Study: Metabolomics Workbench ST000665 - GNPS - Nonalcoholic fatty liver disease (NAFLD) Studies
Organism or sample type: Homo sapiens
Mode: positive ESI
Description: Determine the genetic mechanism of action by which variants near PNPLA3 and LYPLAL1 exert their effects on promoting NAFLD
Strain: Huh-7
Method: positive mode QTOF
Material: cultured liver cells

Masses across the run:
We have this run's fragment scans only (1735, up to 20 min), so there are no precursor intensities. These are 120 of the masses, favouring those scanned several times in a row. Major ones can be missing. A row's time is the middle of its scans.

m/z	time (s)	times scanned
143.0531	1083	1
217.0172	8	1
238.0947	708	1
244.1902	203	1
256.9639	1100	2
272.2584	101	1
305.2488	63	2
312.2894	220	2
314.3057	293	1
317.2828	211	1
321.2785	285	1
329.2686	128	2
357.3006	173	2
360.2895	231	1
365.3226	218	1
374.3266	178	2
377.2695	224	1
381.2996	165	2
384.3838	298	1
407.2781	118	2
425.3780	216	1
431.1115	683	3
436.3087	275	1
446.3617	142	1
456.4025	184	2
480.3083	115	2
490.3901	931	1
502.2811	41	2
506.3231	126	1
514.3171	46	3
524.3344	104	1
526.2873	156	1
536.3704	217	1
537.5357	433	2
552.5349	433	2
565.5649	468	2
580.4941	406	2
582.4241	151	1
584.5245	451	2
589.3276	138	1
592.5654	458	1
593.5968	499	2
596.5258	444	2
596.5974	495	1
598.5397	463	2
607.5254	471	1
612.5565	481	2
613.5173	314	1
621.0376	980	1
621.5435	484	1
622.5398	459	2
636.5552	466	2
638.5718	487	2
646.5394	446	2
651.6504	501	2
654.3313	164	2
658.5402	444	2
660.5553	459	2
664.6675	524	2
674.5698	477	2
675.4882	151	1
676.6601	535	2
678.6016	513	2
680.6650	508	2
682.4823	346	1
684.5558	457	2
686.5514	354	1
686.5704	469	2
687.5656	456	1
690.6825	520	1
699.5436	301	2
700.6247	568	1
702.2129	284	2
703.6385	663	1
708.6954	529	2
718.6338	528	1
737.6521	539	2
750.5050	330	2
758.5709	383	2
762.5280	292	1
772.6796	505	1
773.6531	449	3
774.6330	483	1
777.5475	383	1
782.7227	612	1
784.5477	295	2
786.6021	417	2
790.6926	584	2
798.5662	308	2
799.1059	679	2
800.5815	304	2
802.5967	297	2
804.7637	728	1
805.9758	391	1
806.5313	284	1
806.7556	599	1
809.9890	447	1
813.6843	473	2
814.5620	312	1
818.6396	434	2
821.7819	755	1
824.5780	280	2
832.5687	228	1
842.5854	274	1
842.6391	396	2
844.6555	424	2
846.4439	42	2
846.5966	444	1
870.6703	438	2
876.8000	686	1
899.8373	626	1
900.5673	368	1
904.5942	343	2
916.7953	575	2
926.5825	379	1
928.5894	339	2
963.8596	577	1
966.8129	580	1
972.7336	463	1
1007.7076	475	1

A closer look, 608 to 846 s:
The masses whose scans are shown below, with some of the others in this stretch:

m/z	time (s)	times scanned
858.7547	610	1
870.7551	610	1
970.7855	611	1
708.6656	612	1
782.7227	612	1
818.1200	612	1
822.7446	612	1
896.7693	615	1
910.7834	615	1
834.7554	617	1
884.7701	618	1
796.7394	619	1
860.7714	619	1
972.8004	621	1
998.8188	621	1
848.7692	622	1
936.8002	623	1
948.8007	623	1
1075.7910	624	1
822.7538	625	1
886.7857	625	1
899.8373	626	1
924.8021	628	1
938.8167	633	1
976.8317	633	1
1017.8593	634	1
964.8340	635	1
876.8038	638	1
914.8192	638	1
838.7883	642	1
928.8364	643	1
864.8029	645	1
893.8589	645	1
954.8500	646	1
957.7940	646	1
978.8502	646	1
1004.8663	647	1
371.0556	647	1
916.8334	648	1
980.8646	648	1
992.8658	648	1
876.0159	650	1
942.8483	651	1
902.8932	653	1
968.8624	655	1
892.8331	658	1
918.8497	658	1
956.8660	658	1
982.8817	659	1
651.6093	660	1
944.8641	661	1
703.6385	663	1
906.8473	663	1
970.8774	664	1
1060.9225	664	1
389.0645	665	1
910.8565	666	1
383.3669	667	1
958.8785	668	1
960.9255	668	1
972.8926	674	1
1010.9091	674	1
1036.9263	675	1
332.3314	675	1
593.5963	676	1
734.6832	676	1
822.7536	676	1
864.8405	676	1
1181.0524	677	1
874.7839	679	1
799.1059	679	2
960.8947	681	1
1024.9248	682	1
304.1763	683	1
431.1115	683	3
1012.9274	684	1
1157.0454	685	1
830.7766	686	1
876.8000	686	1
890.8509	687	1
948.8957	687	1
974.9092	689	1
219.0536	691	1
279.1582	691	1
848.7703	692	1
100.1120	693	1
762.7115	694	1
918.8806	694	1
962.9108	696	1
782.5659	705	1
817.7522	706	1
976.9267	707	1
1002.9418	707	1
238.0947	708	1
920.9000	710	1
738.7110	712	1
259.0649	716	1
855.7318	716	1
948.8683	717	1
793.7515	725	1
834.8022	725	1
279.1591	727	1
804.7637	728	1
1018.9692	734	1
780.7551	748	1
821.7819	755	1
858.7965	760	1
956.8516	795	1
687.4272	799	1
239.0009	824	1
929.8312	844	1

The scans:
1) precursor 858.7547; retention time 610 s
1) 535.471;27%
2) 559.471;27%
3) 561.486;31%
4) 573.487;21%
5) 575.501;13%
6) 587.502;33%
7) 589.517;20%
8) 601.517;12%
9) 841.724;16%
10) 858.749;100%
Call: Level 3: TG 51:4 | C54H96O6 | [M+NH4]+. Sum composition; the individual chains are not resolved.
Fragment ions: 535.471: C34H63O4+; 559.471: C36H63O4+; 561.486: C36H65O4+; 573.487: C37H65O4+; 575.501: C37H67O4+; 587.502: C38H67O4+; 589.517: C38H69O4+; 601.517: C39H69O4+; 858.749: C54H100NO6+ (precursor)

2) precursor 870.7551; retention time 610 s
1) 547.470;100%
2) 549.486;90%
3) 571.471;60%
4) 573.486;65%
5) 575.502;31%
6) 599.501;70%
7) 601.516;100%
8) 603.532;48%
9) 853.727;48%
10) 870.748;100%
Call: Level 3: TG 52:5 | C55H96O6 | [M+NH4]+. Only the total of carbons and double bonds is known.
Fragment ions: 547.470: C35H63O4+; 549.486: C35H65O4+; 571.471: C37H63O4+; 573.486: C37H65O4+; 575.502: C37H67O4+; 599.501: C39H67O4+; 601.516: C39H69O4+; 603.532: C39H71O4+; 853.727: C55H97O6+; 870.748: C55H100NO6+ (precursor)

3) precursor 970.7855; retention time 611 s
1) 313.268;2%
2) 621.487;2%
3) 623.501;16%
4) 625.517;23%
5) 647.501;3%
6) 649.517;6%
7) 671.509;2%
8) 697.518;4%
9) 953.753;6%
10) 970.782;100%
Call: Composition C63H104NO6+; not identified further. (p = 0.99). Likely class: Glycerolipids.
Fragment ions: 621.487: C41H65O4+; 623.501: C41H67O4+; 625.517: C41H69O4+; 647.501: C43H67O4+; 649.517: C43H69O4+; 697.518: C47H69O4+; 970.782: C63H104NO6+ (precursor)

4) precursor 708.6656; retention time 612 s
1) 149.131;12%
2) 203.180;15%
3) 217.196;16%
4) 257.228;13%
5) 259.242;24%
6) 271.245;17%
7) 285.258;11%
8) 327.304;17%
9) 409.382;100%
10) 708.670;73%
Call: C48H86NO2+; most likely C48H82O2 as [M+NH4]+. No structure assigned. (p = 0.98).
Fragment ions: 203.180: C15H23+; 217.196: C16H25+; 257.228: C19H29+; 259.242: C19H31+; 285.258: C21H33+; 327.304: C24H39+; 409.382: C30H49+; 708.670: C48H86NO2+ (precursor)

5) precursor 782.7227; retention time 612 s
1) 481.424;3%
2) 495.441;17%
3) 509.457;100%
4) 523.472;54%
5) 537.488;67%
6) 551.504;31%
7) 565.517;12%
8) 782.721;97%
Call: triacylglycerol; TG 45:0; C48H92O6; [M+NH4]+.
Fragment ions: 495.441: C31H59O4+; 509.457: C32H61O4+; 523.472: C33H63O4+; 537.488: C34H65O4+; 551.504: C35H67O4+; 565.517: C36H69O4+; 782.721: C48H96NO6+ (precursor)

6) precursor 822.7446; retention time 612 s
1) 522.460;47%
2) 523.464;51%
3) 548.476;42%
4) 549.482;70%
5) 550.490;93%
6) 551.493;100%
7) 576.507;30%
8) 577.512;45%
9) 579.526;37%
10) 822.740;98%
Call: Best ion formula, uncertain: C51H98NO6+. The selected precursor is its M+2 isotope peak.

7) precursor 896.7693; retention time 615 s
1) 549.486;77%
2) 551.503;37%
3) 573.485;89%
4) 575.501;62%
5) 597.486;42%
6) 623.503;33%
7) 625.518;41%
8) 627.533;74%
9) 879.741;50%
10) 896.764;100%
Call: Level 3: TG 54:6 | C57H98O6 | [M+NH4]+.
Fragment ions: 549.486: C35H65O4+; 551.503: C35H67O4+; 573.485: C37H65O4+; 575.501: C37H67O4+; 597.486: C39H65O4+; 623.503: C41H67O4+; 625.518: C41H69O4+; 627.533: C41H71O4+; 879.741: C57H99O6+; 896.764: C57H102NO6+ (precursor)

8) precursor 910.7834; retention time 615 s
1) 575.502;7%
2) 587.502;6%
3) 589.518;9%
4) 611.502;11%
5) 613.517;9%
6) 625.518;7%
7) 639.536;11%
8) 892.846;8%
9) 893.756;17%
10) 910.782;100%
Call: triacylglycerol; TG 55:6; C58H100O6; [M+NH4]+.
Fragment ions: 575.502: C37H67O4+; 587.502: C38H67O4+; 589.518: C38H69O4+; 611.502: C40H67O4+; 613.517: C40H69O4+; 625.518: C41H69O4+; 639.536: C42H71O4+; 893.756: C58H101O6+; 910.782: C58H104NO6+ (precursor)

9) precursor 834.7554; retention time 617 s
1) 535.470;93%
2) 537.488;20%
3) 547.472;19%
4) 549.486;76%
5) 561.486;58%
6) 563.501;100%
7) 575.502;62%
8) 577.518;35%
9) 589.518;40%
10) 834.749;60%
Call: [M+NH4]+ of TG 49:2, C52H96O6 (rule-based lipid annotation).
Fragment ions: 535.470: C34H63O4+; 537.488: C34H65O4+; 547.472: C35H63O4+; 549.486: C35H65O4+; 561.486: C36H65O4+; 563.501: C36H67O4+; 575.502: C37H67O4+; 577.518: C37H69O4+; 589.518: C38H69O4+; 834.749: C52H100NO6+ (precursor)

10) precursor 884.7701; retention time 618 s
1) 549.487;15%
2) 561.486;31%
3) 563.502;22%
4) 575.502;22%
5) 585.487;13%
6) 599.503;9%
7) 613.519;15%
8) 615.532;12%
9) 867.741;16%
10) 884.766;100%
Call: [M+NH4]+ of TG 53:5, C56H98O6 (rule-based lipid annotation).
Fragment ions: 549.487: C35H65O4+; 561.486: C36H65O4+; 563.502: C36H67O4+; 575.502: C37H67O4+; 585.487: C38H65O4+; 599.503: C39H67O4+; 613.519: C40H69O4+; 615.532: C40H71O4+; 867.741: C56H99O6+; 884.766: C56H102NO6+ (precursor)

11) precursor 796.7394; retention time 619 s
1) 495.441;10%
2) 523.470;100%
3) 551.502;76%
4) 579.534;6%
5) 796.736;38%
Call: [M+NH4]+ of TG 46:0, C49H94O6 (rule-based lipid annotation). Only the total of carbons and double bonds is known.
Fragment ions: 495.441: C31H59O4+; 523.470: C33H63O4+; 551.502: C35H67O4+; 579.534: C37H71O4+; 796.736: C49H98NO6+ (precursor)

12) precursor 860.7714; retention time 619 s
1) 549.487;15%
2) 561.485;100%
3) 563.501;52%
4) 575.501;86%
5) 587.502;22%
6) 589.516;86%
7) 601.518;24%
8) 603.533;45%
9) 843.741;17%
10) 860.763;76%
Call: Level 3: TG 51:3 | C54H98O6 | [M+NH4]+. Only the total of carbons and double bonds is known.
Fragment ions: 549.487: C35H65O4+; 563.501: C36H67O4+; 587.502: C38H67O4+; 601.518: C39H69O4+; 603.533: C39H71O4+; 843.741: C54H99O6+; 860.763: C54H102NO6+ (precursor)

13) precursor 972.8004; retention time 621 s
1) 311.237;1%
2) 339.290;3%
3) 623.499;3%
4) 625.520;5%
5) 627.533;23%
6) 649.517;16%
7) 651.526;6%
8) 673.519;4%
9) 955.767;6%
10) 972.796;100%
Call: Composition C63H106NO6+; not identified further. (p = 0.99). Likely class: Glycerolipids.
Fragment ions: 311.237: C22H31O+; 339.290: C21H39O3+; 625.520: C41H69O4+; 627.533: C41H71O4+; 649.517: C43H69O4+; 651.526: C42H69NO4+•; 673.519: C45H69O4+; 972.796: C63H106NO6+ (precursor)

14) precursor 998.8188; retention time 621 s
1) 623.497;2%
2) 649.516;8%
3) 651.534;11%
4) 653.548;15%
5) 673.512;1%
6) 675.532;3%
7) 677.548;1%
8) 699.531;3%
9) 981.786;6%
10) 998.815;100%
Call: The ion is best explained as C65H108NO6+.
Fragment ions: 649.516: C43H69O4+; 651.534: C43H71O4+; 653.548: C43H73O4+; 675.532: C45H71O4+; 677.548: C45H73O4+; 998.815: C65H108NO6+ (precursor)

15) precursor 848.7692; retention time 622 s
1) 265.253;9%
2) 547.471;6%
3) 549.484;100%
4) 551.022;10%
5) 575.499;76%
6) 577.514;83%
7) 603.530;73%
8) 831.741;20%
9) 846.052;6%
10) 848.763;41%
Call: [M+NH4]+ of TG 50:2, C53H98O6 (rule-based lipid annotation).
Fragment ions: 265.253: C18H33O+; 547.471: C35H63O4+; 831.741: C53H99O6+; 848.763: C53H102NO6+ (precursor)

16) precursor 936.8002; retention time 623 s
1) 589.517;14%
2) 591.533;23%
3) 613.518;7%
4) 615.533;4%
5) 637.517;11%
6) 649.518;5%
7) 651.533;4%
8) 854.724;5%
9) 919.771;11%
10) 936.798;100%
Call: Composition C60H106NO6+; not identified further. (p = 0.99). Likely class: Glycerolipids.
Fragment ions: 589.517: C38H69O4+; 591.533: C38H71O4+; 613.518: C40H69O4+; 615.533: C40H71O4+; 637.517: C42H69O4+; 649.518: C43H69O4+; 651.533: C43H71O4+; 854.724: C54H96NO6+; 919.771: C60H103O6+; 936.798: C60H106NO6+ (precursor)

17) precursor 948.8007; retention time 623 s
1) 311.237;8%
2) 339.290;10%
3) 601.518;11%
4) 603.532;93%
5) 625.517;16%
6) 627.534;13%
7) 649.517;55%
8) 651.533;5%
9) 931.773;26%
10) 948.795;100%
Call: Level 3: TG 58:8 | C61H102O6 | [M+NH4]+.
Fragment ions: 311.237: C22H31O+; 339.290: C21H39O3+; 601.518: C39H69O4+; 603.532: C39H71O4+; 625.517: C41H69O4+; 627.534: C41H71O4+; 649.517: C43H69O4+; 651.533: C43H71O4+; 931.773: C61H103O6+; 948.795: C61H106NO6+ (precursor)

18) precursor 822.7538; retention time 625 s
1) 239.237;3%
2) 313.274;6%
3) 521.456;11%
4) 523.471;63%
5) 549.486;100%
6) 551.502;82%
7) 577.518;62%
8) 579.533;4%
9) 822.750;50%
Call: Lipid: TG 48:1 (C51H96O6, [M+NH4]+). Only the total of carbons and double bonds is known.
Fragment ions: 313.274: C19H37O3+; 521.456: C33H61O4+; 523.471: C33H63O4+; 549.486: C35H65O4+; 551.502: C35H67O4+; 577.518: C37H69O4+; 579.533: C37H71O4+; 822.750: C51H100NO6+ (precursor)

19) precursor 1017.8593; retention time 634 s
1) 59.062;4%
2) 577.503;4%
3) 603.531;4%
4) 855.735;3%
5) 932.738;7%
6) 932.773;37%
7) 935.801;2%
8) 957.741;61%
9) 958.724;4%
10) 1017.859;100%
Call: Composition C65H113N2O6+; not identified further. Another ion of the same compound would help confirm this.

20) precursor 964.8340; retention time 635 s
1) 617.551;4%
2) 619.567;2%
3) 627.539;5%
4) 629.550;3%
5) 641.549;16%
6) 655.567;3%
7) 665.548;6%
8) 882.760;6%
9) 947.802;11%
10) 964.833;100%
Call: Best ion formula, uncertain: C62H110NO6+. (p = 0.90). Likely class: Glycerolipids.
Fragment ions: 617.551: C40H73O4+; 619.567: C40H75O4+; 627.539: C41H71O4+; 629.550: C41H73O4+; 641.549: C42H73O4+; 655.567: C43H75O4+; 665.548: C44H73O4+; 882.760: C56H100NO6+; 947.802: C62H107O6+; 964.833: C62H110NO6+ (precursor)

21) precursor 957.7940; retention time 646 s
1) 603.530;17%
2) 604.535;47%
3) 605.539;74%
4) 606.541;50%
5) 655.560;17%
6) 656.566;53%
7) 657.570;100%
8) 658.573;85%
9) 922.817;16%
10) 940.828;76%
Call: Best ion formula, uncertain: C61H106NaO6+. Another ion of the same compound would help confirm this.

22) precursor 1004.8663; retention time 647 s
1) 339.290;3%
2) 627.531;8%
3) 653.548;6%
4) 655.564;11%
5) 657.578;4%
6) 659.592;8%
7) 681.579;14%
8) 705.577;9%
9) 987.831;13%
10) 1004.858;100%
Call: Composition C65H114NO6+; not identified further.

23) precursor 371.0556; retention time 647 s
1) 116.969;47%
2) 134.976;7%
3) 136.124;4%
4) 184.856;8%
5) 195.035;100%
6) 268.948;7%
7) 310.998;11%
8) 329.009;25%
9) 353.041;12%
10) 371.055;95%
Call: Likely metal adduct ion. (p = 0.78)

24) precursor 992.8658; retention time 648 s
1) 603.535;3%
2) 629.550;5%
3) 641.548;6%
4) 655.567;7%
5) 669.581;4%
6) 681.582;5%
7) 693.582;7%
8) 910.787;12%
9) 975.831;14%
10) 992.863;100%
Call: Composition C64H114NO6+; not identified further. (p = 0.95). Likely class: Glycerolipids.
Fragment ions: 603.535: C39H71O4+; 629.550: C41H73O4+; 641.548: C42H73O4+; 655.567: C43H75O4+; 669.581: C44H77O4+; 681.582: C45H77O4+; 693.582: C46H77O4+; 910.787: C58H104NO6+; 992.863: C64H114NO6+ (precursor)

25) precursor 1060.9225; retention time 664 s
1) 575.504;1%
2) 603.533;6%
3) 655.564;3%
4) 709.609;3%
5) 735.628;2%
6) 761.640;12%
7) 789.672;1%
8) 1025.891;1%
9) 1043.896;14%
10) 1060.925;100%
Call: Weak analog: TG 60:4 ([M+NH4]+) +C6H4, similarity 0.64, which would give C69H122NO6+. Mass differences fit NH3 to 1043.896.

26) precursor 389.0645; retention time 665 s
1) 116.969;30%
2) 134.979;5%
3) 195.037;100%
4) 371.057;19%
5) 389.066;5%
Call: The ion at 195.037 would be the monomer if this is a proton-bound dimer.

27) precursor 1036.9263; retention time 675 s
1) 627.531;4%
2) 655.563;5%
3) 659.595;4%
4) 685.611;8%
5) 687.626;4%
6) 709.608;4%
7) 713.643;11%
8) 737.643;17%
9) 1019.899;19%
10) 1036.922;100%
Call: Best ion formula, uncertain: C67H122NO6+.
Fragment ions: 655.563: C43H75O4+; 659.595: C43H79O4+; 685.611: C45H81O4+; 687.626: C45H83O4+; 713.643: C47H85O4+; 737.643: C49H85O4+; 1019.899: C67H119O6+; 1036.922: C67H122NO6+ (precursor)

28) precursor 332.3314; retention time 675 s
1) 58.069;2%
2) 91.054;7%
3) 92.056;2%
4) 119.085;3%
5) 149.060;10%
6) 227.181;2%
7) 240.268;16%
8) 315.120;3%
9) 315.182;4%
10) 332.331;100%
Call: Best ion formula, uncertain: C23H42N+. This spectrum alone may not be enough to confirm it.

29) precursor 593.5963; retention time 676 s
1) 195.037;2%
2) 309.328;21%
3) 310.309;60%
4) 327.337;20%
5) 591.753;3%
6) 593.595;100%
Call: [M+H]+ of C38H76N2O2; probably CCCCCCCCCCCCCCCCCC(=O)NCCNC(=O)CCCCCCCCCCCCCCCCC or a near isomer. (p = 0.74).
Fragment ions: 309.328: C20H41N2+; 310.309: C20H40NO+; 327.337: C20H43N2O+; 593.595: C38H77N2O2+ (precursor)

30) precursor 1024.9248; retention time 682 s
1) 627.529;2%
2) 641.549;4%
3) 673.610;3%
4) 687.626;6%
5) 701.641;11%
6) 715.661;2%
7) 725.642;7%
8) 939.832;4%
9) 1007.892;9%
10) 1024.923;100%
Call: Best ion formula, uncertain: C66H122NO6+.
Fragment ions: 641.549: C42H73O4+; 673.610: C44H81O4+; 687.626: C45H83O4+; 701.641: C46H85O4+; 715.661: C47H87O4+; 725.642: C48H85O4+; 1024.923: C66H122NO6+ (precursor)

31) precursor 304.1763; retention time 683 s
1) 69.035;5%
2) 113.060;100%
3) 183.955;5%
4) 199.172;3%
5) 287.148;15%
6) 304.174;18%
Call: Ranked ion formulas (unconfirmed): C14H26NO6+ 0.78. Assuming C14H26NO6+: assigned ions: 287.148 C14H23O6+, 113.060 C6H9O2+.

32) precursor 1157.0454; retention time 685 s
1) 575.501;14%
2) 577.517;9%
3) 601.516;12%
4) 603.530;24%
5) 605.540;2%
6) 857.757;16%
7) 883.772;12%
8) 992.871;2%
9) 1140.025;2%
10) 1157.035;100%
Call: C73H138NO8+; most likely C73H134O8 as [M+NH4]+. No structure assigned.

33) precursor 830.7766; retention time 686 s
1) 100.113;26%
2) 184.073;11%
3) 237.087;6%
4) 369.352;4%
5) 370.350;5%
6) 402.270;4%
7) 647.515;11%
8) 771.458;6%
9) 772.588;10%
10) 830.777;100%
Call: Low-mass fragments fit 100.113 C6H14N+.

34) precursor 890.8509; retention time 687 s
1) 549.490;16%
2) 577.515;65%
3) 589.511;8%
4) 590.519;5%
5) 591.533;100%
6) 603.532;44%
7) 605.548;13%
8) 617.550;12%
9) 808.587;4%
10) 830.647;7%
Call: Best ion formula, uncertain: C57H112NO5+.
Fragment ions: 549.490: C35H65O4+; 591.533: C38H71O4+; 605.548: C39H73O4+

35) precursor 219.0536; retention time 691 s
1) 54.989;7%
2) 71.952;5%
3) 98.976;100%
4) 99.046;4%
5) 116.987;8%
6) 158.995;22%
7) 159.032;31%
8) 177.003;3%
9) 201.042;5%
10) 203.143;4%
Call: Likely metal adduct ion. (p = 0.60)

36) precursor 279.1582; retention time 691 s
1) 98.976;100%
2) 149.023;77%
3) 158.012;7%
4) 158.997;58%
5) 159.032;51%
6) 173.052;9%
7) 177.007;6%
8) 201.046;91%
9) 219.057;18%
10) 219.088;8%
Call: Probably not a sample metabolite as such: calcium adduct ion, CaC10H27N2O4+. (p = 0.73)

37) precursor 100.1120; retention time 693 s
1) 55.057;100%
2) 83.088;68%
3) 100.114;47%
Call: Best ion formula, uncertain: C6H14N+. A better scan would help confirm this.

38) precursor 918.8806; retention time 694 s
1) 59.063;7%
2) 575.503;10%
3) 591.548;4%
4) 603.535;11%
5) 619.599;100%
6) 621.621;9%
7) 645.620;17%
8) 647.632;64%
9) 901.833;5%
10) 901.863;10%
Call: Best ion formula, uncertain: C59H116NO5+.
Fragment ions: 619.599: C41H79O3+; 621.621: C41H81O3+; 645.620: C43H81O3+; 647.632: C43H83O3+; 901.863: C59H113O5+

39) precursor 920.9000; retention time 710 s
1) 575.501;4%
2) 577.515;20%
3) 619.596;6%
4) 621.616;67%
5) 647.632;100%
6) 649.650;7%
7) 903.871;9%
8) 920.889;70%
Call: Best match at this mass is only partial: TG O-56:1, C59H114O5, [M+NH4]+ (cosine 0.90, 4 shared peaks).

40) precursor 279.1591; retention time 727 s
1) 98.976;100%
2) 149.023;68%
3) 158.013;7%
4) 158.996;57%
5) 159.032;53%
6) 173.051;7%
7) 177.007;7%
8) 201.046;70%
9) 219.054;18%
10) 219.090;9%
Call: Probably not a sample metabolite as such: calcium adduct ion, CaC10H27N2O4+. (p = 0.73)

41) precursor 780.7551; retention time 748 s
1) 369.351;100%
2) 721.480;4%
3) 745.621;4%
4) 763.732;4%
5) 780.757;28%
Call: Probably CE 26:1, C53H94O2, as [M+NH4]+. (p = 0.76).
Fragment ions: 369.351: C27H45+; 763.732: C53H95O2+; 780.757: C53H98NO2+ (precursor)

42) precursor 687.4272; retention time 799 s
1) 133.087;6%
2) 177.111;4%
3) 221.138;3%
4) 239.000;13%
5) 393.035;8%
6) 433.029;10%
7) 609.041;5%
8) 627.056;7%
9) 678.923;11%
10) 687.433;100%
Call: Low-mass fragments fit 133.087 C6H13O3+.

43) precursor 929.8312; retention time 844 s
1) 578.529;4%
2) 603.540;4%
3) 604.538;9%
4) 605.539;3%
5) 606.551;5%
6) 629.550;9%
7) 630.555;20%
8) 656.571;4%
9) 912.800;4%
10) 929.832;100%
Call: Best ion formula, uncertain: C59H110NO6+. The selected precursor is its M+1 isotope peak.

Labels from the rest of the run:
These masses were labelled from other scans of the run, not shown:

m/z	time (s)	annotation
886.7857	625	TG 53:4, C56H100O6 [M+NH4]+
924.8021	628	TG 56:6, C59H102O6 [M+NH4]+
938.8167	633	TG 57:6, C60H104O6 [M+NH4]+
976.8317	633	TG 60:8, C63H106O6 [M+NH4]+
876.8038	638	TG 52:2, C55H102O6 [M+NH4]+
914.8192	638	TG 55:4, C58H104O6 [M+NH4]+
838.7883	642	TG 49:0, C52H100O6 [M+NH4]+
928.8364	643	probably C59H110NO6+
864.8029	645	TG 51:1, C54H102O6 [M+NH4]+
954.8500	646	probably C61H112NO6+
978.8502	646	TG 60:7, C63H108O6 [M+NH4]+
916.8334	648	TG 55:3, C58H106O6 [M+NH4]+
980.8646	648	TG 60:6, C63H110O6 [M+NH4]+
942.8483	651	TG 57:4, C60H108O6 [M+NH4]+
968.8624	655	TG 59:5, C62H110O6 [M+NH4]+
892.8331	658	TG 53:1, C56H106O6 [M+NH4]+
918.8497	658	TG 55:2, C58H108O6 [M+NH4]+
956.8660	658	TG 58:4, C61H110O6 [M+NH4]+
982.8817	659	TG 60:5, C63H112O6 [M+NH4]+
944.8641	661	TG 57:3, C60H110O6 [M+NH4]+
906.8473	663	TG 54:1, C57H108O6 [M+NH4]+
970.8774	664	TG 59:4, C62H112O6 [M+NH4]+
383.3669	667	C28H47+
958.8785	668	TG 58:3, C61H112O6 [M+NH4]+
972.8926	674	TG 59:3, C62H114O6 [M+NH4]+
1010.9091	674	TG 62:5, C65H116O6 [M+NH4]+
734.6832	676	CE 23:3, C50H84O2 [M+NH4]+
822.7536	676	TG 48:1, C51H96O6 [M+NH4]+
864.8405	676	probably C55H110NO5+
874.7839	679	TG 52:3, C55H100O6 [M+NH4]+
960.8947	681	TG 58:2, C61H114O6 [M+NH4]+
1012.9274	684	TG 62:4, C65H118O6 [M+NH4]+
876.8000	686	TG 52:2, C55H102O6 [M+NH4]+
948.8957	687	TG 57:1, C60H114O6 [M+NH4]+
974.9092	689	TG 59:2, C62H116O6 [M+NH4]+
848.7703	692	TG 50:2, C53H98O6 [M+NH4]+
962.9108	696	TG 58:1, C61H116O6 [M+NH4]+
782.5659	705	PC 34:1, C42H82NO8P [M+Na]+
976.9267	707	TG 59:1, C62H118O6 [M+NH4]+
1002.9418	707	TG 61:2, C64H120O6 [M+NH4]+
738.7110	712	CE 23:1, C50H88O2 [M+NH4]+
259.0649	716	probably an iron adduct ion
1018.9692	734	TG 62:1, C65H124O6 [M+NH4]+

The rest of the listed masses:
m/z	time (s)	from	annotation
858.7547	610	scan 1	TG 51:4, C54H96O6 [M+NH4]+
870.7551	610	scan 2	TG 52:5, C55H96O6 [M+NH4]+
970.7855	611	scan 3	C63H104NO6+
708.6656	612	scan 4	probably C48H82O2 [M+NH4]+
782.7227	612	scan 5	TG 45:0, C48H92O6 [M+NH4]+
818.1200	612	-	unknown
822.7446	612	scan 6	perhaps an isotope peak of C51H98NO6+
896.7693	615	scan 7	TG 54:6, C57H98O6 [M+NH4]+
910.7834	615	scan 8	TG 55:6, C58H100O6 [M+NH4]+
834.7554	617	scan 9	TG 49:2, C52H96O6 [M+NH4]+
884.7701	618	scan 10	TG 53:5, C56H98O6 [M+NH4]+
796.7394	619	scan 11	TG 46:0, C49H94O6 [M+NH4]+
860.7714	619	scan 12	TG 51:3, C54H98O6 [M+NH4]+
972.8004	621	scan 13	C63H106NO6+
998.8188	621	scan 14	C65H108NO6+
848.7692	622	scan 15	TG 50:2, C53H98O6 [M+NH4]+
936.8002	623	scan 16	C60H106NO6+
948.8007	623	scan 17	TG 58:8, C61H102O6 [M+NH4]+
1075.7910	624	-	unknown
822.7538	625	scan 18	TG 48:1, C51H96O6 [M+NH4]+
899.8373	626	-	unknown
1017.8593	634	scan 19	probably C65H113N2O6+
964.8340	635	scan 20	tentatively C62H110NO6+
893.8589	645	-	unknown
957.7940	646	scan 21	tentatively C61H106NaO6+
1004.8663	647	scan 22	probably C65H114NO6+
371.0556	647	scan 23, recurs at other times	probably a metal adduct ion (perhaps background, or a peak's tail)
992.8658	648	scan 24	C64H114NO6+
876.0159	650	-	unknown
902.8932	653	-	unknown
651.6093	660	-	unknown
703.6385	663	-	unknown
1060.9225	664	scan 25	unknown
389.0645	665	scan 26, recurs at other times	unknown (perhaps background, or a peak's tail)
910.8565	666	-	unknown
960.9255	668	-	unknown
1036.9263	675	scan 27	tentatively C67H122NO6+
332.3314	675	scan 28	tentatively C23H42N+
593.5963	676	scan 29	likely CCCCCCCCCCCCCCCCCC(=O)NCCNC(=O)CCCCCCCCCCCCCCCCC or an isomer, C38H76N2O2 [M+H]+, usually a lab contaminant
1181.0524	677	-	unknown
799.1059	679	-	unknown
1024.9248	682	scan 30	tentatively C66H122NO6+
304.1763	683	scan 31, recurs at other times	unknown (perhaps background, or a peak's tail)
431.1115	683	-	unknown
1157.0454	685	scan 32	probably C73H134O8 [M+NH4]+
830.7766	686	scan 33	unknown
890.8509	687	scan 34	tentatively C57H112NO5+
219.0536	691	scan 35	probably a metal adduct ion
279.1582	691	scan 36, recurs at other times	probably a calcium adduct ion (perhaps background, or a peak's tail)
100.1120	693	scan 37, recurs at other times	tentatively C6H14N+ (perhaps background, or a peak's tail)
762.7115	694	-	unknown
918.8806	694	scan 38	tentatively C59H116NO5+
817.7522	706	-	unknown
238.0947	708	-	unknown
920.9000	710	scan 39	unknown
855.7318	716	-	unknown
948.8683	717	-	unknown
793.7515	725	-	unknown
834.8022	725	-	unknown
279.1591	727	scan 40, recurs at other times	probably a calcium adduct ion (perhaps background, or a peak's tail)
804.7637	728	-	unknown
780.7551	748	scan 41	likely CE 26:1, C53H94O2 [M+NH4]+
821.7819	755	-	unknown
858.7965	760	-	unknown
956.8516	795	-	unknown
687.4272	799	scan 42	unknown
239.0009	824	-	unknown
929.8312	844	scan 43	perhaps an isotope peak of C59H110NO6+